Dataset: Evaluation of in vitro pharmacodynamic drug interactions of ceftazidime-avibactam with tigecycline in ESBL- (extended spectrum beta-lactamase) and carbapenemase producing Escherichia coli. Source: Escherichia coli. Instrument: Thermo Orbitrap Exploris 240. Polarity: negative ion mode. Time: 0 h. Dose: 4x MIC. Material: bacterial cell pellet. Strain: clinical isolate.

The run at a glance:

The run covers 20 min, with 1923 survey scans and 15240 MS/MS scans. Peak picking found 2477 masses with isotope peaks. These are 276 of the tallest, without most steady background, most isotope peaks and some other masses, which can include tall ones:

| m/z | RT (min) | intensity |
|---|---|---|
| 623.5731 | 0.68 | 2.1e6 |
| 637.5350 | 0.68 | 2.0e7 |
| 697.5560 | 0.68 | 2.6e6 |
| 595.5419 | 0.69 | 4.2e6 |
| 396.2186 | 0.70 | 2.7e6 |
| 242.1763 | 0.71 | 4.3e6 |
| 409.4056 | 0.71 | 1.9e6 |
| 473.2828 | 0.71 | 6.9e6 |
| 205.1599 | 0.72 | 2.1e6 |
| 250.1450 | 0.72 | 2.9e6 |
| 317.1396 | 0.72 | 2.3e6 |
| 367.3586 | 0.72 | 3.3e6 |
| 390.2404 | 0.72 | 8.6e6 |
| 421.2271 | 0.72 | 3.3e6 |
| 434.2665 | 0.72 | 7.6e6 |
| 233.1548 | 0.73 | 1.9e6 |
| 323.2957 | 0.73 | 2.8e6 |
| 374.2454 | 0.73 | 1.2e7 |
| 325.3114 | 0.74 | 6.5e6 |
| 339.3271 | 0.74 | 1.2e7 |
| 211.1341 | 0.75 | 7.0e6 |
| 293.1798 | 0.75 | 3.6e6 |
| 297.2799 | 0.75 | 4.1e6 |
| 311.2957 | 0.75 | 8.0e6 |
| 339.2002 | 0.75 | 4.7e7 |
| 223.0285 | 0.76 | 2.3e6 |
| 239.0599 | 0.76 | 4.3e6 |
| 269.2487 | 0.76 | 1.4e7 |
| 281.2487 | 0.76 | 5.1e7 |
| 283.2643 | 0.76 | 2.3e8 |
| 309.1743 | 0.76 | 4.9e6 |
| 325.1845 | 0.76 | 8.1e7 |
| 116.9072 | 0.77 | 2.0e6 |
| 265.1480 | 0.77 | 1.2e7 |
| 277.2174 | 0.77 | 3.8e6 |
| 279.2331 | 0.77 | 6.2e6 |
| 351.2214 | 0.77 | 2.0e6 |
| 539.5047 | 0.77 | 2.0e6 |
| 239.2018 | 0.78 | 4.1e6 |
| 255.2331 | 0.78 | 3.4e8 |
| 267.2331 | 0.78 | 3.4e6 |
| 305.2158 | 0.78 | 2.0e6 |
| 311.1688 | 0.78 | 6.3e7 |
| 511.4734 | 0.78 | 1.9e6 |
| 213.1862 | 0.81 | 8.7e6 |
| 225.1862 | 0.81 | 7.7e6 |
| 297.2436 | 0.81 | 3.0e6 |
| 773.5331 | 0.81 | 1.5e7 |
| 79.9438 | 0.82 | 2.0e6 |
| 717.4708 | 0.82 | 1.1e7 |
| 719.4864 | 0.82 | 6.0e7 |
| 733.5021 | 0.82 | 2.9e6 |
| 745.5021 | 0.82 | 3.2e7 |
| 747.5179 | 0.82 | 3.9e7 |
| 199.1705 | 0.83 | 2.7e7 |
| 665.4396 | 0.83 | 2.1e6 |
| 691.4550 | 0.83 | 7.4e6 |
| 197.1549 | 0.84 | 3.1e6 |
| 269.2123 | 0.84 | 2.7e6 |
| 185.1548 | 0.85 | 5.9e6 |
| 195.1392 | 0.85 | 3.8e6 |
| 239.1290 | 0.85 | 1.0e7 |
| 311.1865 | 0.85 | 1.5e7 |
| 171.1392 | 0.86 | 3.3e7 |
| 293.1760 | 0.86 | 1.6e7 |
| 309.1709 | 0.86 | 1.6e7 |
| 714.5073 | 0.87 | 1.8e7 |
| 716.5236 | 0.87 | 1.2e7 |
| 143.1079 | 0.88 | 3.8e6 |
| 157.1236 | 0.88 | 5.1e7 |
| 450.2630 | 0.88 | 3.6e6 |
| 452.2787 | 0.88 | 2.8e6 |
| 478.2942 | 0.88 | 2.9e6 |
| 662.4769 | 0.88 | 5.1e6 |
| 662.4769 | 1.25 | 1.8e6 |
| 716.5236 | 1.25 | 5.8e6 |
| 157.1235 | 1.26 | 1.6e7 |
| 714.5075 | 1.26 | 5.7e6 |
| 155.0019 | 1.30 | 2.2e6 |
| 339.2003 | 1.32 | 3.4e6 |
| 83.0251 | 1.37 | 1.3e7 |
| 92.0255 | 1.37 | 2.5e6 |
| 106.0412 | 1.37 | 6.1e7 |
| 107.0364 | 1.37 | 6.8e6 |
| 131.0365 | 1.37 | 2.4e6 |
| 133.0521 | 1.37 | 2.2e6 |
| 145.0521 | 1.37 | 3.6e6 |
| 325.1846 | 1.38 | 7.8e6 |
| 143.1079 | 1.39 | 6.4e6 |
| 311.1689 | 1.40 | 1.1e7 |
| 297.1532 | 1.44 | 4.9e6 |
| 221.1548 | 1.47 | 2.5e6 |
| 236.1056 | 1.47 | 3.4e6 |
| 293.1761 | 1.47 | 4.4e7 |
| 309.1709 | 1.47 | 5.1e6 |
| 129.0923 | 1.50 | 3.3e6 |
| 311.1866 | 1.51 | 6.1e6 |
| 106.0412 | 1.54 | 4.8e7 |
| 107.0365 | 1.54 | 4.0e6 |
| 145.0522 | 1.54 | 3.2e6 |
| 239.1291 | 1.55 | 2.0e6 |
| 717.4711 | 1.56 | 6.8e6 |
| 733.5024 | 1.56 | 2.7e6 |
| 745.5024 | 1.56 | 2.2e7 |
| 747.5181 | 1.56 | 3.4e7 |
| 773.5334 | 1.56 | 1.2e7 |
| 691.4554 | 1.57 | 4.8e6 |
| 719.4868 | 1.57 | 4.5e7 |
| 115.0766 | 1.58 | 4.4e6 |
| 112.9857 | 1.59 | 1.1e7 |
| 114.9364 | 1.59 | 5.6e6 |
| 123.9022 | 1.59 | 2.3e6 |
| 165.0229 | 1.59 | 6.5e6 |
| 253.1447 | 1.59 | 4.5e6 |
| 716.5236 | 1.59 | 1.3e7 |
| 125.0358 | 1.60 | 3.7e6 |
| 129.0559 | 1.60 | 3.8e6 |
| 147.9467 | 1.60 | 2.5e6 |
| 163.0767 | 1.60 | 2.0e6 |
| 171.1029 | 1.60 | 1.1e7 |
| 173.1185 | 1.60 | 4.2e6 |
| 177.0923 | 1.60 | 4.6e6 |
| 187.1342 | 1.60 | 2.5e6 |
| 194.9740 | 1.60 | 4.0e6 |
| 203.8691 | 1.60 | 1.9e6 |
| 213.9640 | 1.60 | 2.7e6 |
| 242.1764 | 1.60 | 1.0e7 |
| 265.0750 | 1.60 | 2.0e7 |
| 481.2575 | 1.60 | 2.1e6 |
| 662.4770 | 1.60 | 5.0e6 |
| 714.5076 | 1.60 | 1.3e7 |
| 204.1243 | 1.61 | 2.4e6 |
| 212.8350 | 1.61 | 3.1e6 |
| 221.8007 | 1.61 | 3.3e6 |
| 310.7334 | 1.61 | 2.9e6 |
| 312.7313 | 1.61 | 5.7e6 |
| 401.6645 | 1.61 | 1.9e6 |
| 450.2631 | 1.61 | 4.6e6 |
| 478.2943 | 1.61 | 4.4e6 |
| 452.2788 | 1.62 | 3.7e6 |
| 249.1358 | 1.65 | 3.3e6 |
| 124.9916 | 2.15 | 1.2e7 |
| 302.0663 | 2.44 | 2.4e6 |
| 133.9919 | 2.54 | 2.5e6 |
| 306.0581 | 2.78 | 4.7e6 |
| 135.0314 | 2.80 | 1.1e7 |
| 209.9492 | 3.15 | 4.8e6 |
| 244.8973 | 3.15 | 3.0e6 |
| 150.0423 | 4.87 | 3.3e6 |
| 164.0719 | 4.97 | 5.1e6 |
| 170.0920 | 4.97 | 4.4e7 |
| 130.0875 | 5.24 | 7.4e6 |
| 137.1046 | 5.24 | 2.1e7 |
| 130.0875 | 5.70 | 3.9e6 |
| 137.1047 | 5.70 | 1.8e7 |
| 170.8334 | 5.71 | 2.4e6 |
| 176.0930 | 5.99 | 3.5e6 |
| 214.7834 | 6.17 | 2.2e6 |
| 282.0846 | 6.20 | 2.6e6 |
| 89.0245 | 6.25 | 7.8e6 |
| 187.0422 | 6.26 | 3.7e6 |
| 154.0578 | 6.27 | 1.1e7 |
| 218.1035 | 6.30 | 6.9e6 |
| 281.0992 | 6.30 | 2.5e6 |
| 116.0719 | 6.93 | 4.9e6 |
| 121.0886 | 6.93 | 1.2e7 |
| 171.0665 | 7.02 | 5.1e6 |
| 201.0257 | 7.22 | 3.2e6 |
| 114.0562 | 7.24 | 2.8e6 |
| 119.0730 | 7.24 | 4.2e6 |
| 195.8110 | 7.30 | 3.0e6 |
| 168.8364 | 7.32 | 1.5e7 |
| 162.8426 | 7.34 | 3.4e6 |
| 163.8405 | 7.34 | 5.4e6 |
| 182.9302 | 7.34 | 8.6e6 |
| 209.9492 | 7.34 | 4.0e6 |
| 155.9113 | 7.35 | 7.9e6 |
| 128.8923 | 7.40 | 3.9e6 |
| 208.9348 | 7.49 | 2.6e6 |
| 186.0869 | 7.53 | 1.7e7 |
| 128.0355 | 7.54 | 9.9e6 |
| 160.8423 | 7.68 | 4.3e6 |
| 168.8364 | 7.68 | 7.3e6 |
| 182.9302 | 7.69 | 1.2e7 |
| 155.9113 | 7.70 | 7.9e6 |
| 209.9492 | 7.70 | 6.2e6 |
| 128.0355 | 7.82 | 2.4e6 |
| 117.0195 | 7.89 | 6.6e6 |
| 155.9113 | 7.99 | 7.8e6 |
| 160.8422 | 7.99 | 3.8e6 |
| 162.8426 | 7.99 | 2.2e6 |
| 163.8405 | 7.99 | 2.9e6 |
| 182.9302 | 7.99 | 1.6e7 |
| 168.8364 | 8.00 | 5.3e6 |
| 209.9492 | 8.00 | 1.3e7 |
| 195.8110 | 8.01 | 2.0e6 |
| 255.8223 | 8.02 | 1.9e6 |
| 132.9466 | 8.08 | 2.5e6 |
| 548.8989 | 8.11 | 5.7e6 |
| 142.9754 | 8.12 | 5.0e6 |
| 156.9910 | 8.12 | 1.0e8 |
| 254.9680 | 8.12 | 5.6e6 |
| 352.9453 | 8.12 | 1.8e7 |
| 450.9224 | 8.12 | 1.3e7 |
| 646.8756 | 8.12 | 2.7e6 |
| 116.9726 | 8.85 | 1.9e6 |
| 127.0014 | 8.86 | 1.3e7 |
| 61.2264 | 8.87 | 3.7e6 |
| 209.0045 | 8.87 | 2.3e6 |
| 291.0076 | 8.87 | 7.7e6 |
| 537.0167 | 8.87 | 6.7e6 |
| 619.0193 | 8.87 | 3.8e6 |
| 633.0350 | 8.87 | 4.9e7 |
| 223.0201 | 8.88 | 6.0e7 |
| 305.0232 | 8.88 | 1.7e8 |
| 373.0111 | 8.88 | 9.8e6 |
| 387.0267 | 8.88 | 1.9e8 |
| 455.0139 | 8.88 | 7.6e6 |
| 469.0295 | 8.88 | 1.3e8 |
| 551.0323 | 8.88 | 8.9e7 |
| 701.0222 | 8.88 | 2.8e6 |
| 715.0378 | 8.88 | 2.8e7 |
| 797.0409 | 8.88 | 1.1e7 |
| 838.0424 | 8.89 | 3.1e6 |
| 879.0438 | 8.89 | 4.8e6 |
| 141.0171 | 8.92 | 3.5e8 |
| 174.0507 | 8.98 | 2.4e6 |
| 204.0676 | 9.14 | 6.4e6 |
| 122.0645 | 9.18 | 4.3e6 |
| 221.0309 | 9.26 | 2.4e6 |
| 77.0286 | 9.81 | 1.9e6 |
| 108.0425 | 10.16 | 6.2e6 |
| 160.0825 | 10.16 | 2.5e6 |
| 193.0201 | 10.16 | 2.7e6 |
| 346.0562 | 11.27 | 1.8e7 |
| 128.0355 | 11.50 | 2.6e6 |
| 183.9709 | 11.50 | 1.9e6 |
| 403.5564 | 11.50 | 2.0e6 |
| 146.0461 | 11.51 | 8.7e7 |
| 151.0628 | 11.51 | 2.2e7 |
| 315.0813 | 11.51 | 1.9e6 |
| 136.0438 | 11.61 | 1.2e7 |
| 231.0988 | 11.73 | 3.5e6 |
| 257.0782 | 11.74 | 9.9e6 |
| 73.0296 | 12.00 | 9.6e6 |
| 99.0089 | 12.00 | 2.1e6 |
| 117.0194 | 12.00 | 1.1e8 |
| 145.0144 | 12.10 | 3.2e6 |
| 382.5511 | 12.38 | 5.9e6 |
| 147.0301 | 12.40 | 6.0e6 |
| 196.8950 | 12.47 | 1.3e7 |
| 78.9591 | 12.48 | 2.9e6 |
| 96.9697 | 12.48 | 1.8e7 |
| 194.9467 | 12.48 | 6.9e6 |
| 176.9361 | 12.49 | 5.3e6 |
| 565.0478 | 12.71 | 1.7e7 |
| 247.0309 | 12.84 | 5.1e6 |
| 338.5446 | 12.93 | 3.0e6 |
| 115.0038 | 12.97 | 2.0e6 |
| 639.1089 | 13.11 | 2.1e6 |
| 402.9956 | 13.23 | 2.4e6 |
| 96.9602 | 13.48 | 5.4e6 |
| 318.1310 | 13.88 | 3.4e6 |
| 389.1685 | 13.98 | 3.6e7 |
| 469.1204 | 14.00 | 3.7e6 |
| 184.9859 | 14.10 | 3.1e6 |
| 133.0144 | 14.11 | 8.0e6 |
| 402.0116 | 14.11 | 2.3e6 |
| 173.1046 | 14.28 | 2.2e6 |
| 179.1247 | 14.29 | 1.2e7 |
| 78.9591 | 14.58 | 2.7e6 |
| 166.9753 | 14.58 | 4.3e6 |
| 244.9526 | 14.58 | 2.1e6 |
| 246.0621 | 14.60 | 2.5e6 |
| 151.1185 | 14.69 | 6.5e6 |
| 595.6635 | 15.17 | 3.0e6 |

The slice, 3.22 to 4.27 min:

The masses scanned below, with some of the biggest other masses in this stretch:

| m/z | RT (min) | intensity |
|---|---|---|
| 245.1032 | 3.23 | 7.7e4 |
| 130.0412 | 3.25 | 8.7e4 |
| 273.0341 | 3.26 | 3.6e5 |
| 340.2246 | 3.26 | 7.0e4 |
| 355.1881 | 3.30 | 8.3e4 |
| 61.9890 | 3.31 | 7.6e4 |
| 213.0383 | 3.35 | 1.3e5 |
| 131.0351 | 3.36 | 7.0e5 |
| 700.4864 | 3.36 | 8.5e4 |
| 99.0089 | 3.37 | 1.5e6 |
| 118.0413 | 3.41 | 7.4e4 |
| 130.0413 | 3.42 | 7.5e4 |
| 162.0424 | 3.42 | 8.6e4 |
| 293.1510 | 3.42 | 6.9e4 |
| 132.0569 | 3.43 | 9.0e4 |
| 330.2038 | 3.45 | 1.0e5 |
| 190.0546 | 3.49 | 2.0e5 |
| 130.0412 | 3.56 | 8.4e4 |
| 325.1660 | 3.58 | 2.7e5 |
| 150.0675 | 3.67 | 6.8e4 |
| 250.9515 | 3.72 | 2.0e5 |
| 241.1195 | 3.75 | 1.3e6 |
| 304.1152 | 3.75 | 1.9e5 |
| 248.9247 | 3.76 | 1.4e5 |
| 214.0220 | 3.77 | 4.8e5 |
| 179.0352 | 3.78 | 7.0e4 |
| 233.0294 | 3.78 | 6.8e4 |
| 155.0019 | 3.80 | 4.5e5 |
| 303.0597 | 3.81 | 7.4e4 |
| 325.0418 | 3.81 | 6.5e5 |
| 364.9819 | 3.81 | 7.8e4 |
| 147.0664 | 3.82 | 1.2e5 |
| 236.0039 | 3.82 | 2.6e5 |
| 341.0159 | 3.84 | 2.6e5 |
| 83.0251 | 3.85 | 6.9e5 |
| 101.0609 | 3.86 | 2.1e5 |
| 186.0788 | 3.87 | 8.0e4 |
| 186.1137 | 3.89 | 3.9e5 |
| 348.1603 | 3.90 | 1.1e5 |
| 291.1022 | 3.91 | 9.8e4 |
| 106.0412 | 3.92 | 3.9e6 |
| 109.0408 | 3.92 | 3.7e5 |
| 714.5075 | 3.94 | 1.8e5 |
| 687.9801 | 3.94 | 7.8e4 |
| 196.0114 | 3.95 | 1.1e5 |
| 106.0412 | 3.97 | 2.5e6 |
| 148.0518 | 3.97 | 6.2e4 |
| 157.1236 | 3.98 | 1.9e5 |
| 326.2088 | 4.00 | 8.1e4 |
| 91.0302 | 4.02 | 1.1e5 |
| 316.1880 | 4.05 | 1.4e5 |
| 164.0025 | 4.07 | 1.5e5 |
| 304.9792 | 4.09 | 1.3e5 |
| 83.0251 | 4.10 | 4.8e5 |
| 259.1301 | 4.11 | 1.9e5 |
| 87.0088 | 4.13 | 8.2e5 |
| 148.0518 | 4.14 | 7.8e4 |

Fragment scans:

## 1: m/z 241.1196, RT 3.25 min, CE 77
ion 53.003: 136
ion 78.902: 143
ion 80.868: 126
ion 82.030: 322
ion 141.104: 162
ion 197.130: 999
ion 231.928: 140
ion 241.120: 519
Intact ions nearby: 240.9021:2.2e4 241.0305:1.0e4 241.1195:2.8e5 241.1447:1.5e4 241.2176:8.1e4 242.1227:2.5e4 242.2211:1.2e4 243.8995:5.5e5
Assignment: C11H17N2O4-; most likely C11H18N2O4 as [M-H]-. No structure assigned. Estimated probability 0.96.
Ranked candidates for C11H18N2O4 [M-H]-:
Pyroglutamylleucine, CC(C)CC(NC(=O)C1CCC(=O)N1)C(=O)O (25%)
PyroglutamylIsoleucine, CCC(C)C(NC(=O)C1CCC(=O)N1)C(=O)O (8%)
none of these (67%)
Peak formulas, by exact mass:
53.003 C3HO-
82.030 C4H4NO-
141.104 C7H13N2O-
197.130 C10H17N2O2- loss of CO2
241.120 precursor

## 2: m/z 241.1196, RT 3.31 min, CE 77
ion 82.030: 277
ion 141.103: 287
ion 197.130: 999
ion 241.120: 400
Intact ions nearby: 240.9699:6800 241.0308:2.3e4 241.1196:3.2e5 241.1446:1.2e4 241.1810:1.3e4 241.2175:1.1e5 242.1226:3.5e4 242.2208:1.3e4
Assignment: C11H17N2O4-; most likely C11H18N2O4 as [M-H]-. No structure assigned. Estimated probability 0.98. Likely class: Carboxylic acids and derivatives.
Ranked candidates for C11H18N2O4 [M-H]-:
Pyroglutamylleucine, CC(C)CC(NC(=O)C1CCC(=O)N1)C(=O)O (41%)
PyroglutamylIsoleucine, CCC(C)C(NC(=O)C1CCC(=O)N1)C(=O)O (28%)
2-[(5-oxopyrrolidine-2-carbonyl)amino]hexanoic acid, CCCCC(NC(=O)C1CCC(=O)N1)C(=O)O (5%)
none of these (26%)
Peak formulas, by exact mass:
82.030 C4H4NO-
141.103 C7H13N2O-
197.130 C10H17N2O2- loss of CO2
241.120 precursor

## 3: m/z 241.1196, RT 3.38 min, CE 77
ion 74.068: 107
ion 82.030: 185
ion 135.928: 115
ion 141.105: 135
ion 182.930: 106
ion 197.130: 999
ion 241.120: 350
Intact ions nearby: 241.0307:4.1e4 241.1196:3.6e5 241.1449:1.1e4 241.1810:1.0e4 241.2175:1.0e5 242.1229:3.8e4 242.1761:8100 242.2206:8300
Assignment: C11H17N2O4-; most likely C11H18N2O4 as [M-H]-. No structure assigned. Estimated probability 0.96.
Ranked candidates for C11H18N2O4 [M-H]-:
Pyroglutamylleucine, CC(C)CC(NC(=O)C1CCC(=O)N1)C(=O)O (41%)
PyroglutamylIsoleucine, CCC(C)C(NC(=O)C1CCC(=O)N1)C(=O)O (28%)
2-[(5-oxopyrrolidine-2-carbonyl)amino]hexanoic acid, CCCCC(NC(=O)C1CCC(=O)N1)C(=O)O (5%)
none of these (26%)
Peak formulas, by exact mass:
82.030 C4H4NO-
197.130 C10H17N2O2- loss of CO2
241.120 precursor

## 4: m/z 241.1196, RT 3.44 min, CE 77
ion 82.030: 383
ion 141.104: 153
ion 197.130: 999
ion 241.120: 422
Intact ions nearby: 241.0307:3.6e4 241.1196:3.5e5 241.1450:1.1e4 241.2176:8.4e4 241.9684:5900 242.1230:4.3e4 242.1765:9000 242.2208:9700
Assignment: C11H17N2O4-; most likely C11H18N2O4 as [M-H]-. No structure assigned. Estimated probability 0.98.
Ranked candidates for C11H18N2O4 [M-H]-:
Pyroglutamylleucine, CC(C)CC(NC(=O)C1CCC(=O)N1)C(=O)O (41%)
PyroglutamylIsoleucine, CCC(C)C(NC(=O)C1CCC(=O)N1)C(=O)O (28%)
2-[(5-oxopyrrolidine-2-carbonyl)amino]hexanoic acid, CCCCC(NC(=O)C1CCC(=O)N1)C(=O)O (5%)
none of these (26%)
Peak formulas, by exact mass:
82.030 C4H4NO-
141.104 C7H13N2O-
197.130 C10H17N2O2- loss of CO2
241.120 precursor

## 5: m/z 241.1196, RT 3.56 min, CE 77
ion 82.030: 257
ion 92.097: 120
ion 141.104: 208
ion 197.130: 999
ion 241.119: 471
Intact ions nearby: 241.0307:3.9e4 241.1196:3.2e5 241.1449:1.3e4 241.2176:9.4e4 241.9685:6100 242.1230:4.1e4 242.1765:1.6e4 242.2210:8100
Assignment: C11H17N2O4-; most likely C11H18N2O4 as [M-H]-. No structure assigned. Estimated probability 0.99.
Ranked candidates for C11H18N2O4 [M-H]-:
Pyroglutamylleucine, CC(C)CC(NC(=O)C1CCC(=O)N1)C(=O)O (25%)
PyroglutamylIsoleucine, CCC(C)C(NC(=O)C1CCC(=O)N1)C(=O)O (8%)
none of these (67%)
Peak formulas, by exact mass:
82.030 C4H4NO-
141.104 C7H13N2O-
197.130 C10H17N2O2- loss of CO2
241.119 precursor

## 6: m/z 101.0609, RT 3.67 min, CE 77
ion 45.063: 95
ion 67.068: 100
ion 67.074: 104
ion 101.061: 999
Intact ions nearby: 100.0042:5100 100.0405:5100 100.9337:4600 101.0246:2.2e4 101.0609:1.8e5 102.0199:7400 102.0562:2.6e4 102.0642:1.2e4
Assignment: The ion is C5H9O2-.

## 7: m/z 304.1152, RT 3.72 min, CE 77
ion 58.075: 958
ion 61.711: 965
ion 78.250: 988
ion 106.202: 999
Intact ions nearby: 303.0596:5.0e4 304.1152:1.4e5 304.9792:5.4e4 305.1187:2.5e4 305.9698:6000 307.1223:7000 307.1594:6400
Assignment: This mass peaks at the same time as that of scan 1, and the two masses fit one molecule, C11H18N2O4, as [M-H]- there and [M+NO3]- here. That would make the ion C11H18N3O7-.

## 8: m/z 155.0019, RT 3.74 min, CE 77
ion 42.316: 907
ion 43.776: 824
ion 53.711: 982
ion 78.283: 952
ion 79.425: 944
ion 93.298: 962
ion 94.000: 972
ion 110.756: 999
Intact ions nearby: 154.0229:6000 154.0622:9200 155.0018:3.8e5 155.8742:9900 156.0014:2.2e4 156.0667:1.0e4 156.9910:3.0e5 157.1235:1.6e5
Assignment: Tentative composition C3H7O5S-. This scan alone may not settle the call. Some main peaks are unassigned, so the spectrum may be mixed.

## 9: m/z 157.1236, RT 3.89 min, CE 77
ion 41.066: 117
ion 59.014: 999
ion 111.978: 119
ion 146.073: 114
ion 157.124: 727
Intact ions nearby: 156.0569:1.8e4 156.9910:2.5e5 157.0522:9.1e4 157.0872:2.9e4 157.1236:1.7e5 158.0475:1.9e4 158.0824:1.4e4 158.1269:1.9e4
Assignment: C9H17O2-; most likely C9H18O2 as [M-H]-. No structure assigned. Estimated probability 0.92.
Ranked candidates for C9H18O2 [M-H]-:
Heptyl acetate, CCCCCCCOC(C)=O (28%)
none of these (72%)
Peak formulas, by exact mass:
59.014 C2H3O2- loss of C7H14
157.124 precursor

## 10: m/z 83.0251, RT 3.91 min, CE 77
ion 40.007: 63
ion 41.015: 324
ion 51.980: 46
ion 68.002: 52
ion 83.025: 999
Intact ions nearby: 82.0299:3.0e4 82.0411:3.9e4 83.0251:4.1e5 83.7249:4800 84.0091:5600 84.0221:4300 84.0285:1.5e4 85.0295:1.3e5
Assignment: C3H3N2O-; most likely C3H4N2O as [M-H]-. No structure assigned. Estimated probability 0.99.
Ranked candidates for C3H4N2O [M-H]-:
N-cyanoacetamide, CC(=O)NC#N (43%)
none of these (57%)
Peak formulas, by exact mass:
68.002 C2N2O-•
83.025 precursor

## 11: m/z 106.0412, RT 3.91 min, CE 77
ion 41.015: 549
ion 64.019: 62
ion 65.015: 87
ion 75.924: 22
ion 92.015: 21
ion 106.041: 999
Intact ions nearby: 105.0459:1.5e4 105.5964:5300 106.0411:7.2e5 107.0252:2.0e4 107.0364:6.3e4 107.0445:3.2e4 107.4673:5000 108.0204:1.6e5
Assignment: C5H4N3-; most likely C5H5N3 as [M-H]-. No structure assigned. Estimated probability 0.90.
Ranked candidates for C5H5N3 [M-H]-:
5-ethynyl-1H-imidazol-2-amine, C#Cc1cnc(N)[nH]1 (11%)
CC(CC#N)=NC#N (in silico) (4%)
none of these (85%)
Peak formulas, by exact mass:
64.019 C4H2N- loss of CH2N2
65.015 C3HN2- loss of C2H3N
106.041 precursor

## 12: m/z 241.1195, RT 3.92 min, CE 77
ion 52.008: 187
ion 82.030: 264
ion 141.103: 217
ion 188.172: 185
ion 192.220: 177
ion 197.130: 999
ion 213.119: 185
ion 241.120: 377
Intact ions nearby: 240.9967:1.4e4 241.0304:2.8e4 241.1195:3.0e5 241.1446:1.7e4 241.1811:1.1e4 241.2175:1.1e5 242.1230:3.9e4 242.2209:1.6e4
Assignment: C11H17N2O4-; most likely C11H18N2O4 as [M-H]-. No structure assigned. Estimated probability 0.95.
Ranked candidates for C11H18N2O4 [M-H]-:
Pyroglutamylleucine, CC(C)CC(NC(=O)C1CCC(=O)N1)C(=O)O (25%)
PyroglutamylIsoleucine, CCC(C)C(NC(=O)C1CCC(=O)N1)C(=O)O (8%)
none of these (67%)
Peak formulas, by exact mass:
82.030 C4H4NO-
141.103 C7H13N2O-
197.130 C10H17N2O2- loss of CO2
241.120 precursor

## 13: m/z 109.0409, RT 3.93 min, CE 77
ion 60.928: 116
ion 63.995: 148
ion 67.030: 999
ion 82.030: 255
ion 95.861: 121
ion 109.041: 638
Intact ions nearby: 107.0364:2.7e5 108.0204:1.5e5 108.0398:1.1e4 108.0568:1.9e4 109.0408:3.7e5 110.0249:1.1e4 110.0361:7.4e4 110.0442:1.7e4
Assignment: C5H5N2O-; most likely C5H6N2O as [M-H]-. No structure assigned. Estimated probability 0.97.
Peak formulas, by exact mass:
63.995 C4O-•
67.030 C3H3N2- loss of C2H2O
82.030 C4H4NO- loss of HCN
109.041 precursor

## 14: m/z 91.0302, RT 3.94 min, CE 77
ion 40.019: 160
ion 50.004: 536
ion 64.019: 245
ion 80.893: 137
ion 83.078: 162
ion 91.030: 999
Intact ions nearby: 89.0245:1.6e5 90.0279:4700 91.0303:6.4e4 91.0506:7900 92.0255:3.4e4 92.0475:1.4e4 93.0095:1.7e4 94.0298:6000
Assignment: C5H3N2-; most likely C5H4N2 as [M-H]-. No structure assigned. Estimated probability 0.94.
Ranked candidates for C5H4N2 [M-H]-:
Pyrrole-2-carbonitrile, N#Cc1ccc[nH]1 (15%)
1H-pyrrole-3-carbonitrile, N#Cc1cc[nH]c1 (6%)
none of these (79%)
Peak formulas, by exact mass:
50.004 C3N- loss of C2H3N
64.019 C4H2N- loss of HCN
91.030 precursor

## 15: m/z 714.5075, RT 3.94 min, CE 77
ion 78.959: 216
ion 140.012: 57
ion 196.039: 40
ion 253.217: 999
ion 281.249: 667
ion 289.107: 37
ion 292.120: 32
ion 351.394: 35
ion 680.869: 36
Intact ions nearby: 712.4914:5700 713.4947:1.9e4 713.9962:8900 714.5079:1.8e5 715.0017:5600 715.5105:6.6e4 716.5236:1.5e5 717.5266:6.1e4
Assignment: Lipid: PE 16:1_18:1 (C39H74NO8P, [M-H]-).
Peak formulas, by exact mass:
78.959 O3P-
140.012 C2H7NO4P-
253.217 C16H29O2-
281.249 C18H33O2-

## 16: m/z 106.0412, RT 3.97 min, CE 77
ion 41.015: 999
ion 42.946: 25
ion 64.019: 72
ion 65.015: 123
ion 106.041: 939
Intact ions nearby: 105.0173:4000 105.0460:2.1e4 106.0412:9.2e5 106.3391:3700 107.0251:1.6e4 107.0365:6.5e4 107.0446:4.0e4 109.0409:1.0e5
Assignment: C5H4N3-; most likely C5H5N3 as [M-H]-. No structure assigned. Estimated probability 0.90.
Ranked candidates for C5H5N3 [M-H]-:
5-ethynyl-1H-imidazol-2-amine, C#Cc1cnc(N)[nH]1 (11%)
CC(CC#N)=NC#N (in silico) (4%)
none of these (85%)
Peak formulas, by exact mass:
64.019 C4H2N- loss of CH2N2
65.015 C3HN2- loss of C2H3N
106.041 precursor

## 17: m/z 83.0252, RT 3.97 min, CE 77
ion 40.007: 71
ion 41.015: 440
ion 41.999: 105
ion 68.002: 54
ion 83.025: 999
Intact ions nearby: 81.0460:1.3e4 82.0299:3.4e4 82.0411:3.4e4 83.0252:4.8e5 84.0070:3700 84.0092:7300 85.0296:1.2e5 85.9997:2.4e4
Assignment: C3H3N2O-; most likely C3H4N2O as [M-H]-. No structure assigned. Estimated probability 0.98.
Ranked candidates for C3H4N2O [M-H]-:
N-cyanoacetamide, CC(=O)NC#N (43%)
none of these (57%)
Peak formulas, by exact mass:
41.999 CNO- loss of C2H3N
68.002 C2N2O-•
83.025 precursor

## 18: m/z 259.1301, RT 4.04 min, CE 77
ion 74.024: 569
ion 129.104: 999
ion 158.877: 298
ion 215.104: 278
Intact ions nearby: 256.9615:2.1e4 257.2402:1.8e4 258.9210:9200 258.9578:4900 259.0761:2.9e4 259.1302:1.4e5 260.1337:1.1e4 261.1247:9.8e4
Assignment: C11H19N2O5-; most likely C11H20N2O5 as [M-H]-. No structure assigned. Estimated probability 0.99.
Ranked candidates for C11H20N2O5 [M-H]-:
CC(=O)NC(C(=O)NC(C(=O)O)C(C)O)C(C)C (in silico) (7%)
CC(O)CC(=O)NC(C(=O)NCC(=O)O)C(C)C (in silico) (4%)
none of these (89%)
Peak formulas, by exact mass:
74.024 C2H4NO2-
129.104 C6H13N2O-
215.104 C9H15N2O4- loss of C2H4O

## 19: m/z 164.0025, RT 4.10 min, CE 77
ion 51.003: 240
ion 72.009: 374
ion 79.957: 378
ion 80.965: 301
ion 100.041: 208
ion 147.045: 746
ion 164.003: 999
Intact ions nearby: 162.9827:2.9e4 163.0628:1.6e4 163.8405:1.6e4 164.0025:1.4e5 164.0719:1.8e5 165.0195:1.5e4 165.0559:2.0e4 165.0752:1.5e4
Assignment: Tentative composition C4H6NO4S-. Estimated probability 0.57. The spectrum may be mixed.
Ranked candidates for C4H7NO4S [M-H]-:
3-isocyanatopropane-1-sulfonic acid, O=C=NCCCS(=O)(=O)O (21%)
(prop-2-enoylamino)methanesulfonic acid, C=CC(=O)NCS(=O)(=O)O (11%)
2-oxopyrrolidine-3-sulfonic acid, O=C1NCCC1S(=O)(=O)O (5%)
5-oxopyrrolidine-2-sulfonic acid, O=C1CCC(S(=O)(=O)O)N1 (4%)
none of these (59%)
Peak formulas, by exact mass:
72.009 C2H2NO2- loss of C2H4O2S
80.965 HO3S- loss of C4H5NO
100.041 C4H6NO2- loss of O2S
164.003 precursor

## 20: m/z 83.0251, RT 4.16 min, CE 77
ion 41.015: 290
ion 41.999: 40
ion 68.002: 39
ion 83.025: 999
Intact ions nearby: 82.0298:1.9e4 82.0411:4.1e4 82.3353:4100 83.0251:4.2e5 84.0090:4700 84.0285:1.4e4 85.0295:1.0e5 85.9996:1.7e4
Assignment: C3H3N2O-; most likely C3H4N2O as [M-H]-. No structure assigned. Estimated probability 0.99.
Ranked candidates for C3H4N2O [M-H]-:
N-cyanoacetamide, CC(=O)NC#N (30%)
none of these (70%)
Peak formulas, by exact mass:
41.999 CNO- loss of C2H3N
68.002 C2N2O-•
83.025 precursor

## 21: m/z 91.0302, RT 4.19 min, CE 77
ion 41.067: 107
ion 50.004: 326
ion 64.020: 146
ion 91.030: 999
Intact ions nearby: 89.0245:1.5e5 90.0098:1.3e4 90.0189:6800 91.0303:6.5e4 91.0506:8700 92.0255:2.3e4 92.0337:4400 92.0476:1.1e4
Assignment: C5H3N2-; most likely C5H4N2 as [M-H]-. No structure assigned. Estimated probability 0.94.
Ranked candidates for C5H4N2 [M-H]-:
Pyrrole-2-carbonitrile, N#Cc1ccc[nH]1 (43%)
1H-pyrrole-3-carbonitrile, N#Cc1cc[nH]c1 (7%)
none of these (50%)
Peak formulas, by exact mass:
50.004 C3N- loss of C2H3N
64.020 C4H2N- loss of HCN
91.030 precursor

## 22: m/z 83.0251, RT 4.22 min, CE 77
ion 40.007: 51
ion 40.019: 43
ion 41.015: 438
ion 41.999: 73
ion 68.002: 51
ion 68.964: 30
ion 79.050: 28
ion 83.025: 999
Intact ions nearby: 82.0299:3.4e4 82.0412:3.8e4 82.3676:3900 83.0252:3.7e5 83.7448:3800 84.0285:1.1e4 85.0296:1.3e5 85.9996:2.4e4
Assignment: C3H3N2O-; most likely C3H4N2O as [M-H]-. No structure assigned. Estimated probability 0.98.
Ranked candidates for C3H4N2O [M-H]-:
N-cyanoacetamide, CC(=O)NC#N (25%)
none of these (75%)
Peak formulas, by exact mass:
40.019 C2H2N- loss of HNCO
41.999 CNO- loss of C2H3N
68.002 C2N2O-•
83.025 precursor

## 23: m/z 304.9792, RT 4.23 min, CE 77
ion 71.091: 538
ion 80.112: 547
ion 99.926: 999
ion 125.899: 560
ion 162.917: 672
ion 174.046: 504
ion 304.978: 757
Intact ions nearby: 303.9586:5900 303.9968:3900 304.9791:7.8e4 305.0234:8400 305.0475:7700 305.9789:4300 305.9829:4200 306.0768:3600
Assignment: Likely inorganic or metal-containing ion. This scan alone may not settle the call. Estimated probability 0.78.

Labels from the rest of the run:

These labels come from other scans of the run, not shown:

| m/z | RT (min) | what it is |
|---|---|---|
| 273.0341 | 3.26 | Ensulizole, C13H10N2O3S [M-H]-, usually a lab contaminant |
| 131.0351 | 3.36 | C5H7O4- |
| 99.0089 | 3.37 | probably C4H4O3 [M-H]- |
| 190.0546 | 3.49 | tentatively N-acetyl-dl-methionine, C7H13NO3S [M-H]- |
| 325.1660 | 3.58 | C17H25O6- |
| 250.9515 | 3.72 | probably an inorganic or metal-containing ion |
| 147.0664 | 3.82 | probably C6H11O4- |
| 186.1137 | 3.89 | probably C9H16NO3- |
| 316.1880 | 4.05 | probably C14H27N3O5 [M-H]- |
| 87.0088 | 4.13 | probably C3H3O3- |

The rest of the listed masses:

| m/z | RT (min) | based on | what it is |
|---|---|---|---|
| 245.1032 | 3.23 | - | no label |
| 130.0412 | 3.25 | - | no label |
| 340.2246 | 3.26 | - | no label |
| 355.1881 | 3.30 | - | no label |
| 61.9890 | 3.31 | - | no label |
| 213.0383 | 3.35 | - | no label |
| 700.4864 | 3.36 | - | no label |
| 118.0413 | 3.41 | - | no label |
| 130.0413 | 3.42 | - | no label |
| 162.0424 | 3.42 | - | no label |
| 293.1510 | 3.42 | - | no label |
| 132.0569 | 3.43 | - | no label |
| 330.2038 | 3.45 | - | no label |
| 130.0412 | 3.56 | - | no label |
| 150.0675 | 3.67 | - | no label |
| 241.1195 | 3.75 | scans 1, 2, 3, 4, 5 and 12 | probably C11H18N2O4 [M-H]- |
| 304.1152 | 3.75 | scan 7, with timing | probably [M+NO3]- of the molecule that gives 241.1195 (C11H18N2O4) |
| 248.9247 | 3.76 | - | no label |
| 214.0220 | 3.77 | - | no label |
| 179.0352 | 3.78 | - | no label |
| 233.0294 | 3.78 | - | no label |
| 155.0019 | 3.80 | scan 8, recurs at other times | tentatively C3H7O5S- (the spectrum may be mixed) (perhaps background, or a peak's tail) |
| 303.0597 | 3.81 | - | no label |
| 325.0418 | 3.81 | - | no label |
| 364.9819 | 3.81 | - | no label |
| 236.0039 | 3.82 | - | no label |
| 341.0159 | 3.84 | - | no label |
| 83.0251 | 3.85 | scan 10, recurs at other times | probably C3H4N2O [M-H]- (perhaps background, or a peak's tail) |
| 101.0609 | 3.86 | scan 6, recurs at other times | probably C5H9O2- (perhaps background, or a peak's tail) |
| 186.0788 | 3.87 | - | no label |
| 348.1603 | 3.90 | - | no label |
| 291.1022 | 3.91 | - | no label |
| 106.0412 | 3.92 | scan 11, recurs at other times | probably C5H5N3 [M-H]- (perhaps background, or a peak's tail) |
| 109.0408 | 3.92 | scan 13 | probably C5H6N2O [M-H]- |
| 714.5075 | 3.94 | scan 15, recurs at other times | PE 16:1_18:1, C39H74NO8P [M-H]- (perhaps background, or a peak's tail) |
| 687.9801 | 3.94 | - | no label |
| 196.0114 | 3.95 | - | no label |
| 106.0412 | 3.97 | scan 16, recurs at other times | probably C5H5N3 [M-H]- (perhaps background, or a peak's tail) |
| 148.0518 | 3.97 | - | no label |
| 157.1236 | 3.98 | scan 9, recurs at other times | probably C9H18O2 [M-H]- (perhaps background, or a peak's tail) |
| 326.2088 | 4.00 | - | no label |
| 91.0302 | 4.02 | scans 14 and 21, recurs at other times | probably C5H4N2 [M-H]- (perhaps background, or a peak's tail) |
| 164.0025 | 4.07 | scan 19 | tentatively C4H6NO4S- (the spectrum may be mixed) |
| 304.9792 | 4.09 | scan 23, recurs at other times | probably an inorganic or metal-containing ion (perhaps background, or a peak's tail) |
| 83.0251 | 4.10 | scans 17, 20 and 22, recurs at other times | probably C3H4N2O [M-H]- (perhaps background, or a peak's tail) |
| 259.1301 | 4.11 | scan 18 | probably C11H20N2O5 [M-H]- |
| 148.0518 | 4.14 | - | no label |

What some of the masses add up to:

- At 3.75 min, 2 masses probably come from one molecule, C11H18N2O4: 241.1195 [M-H]- and 304.1152 [M+NO3]-.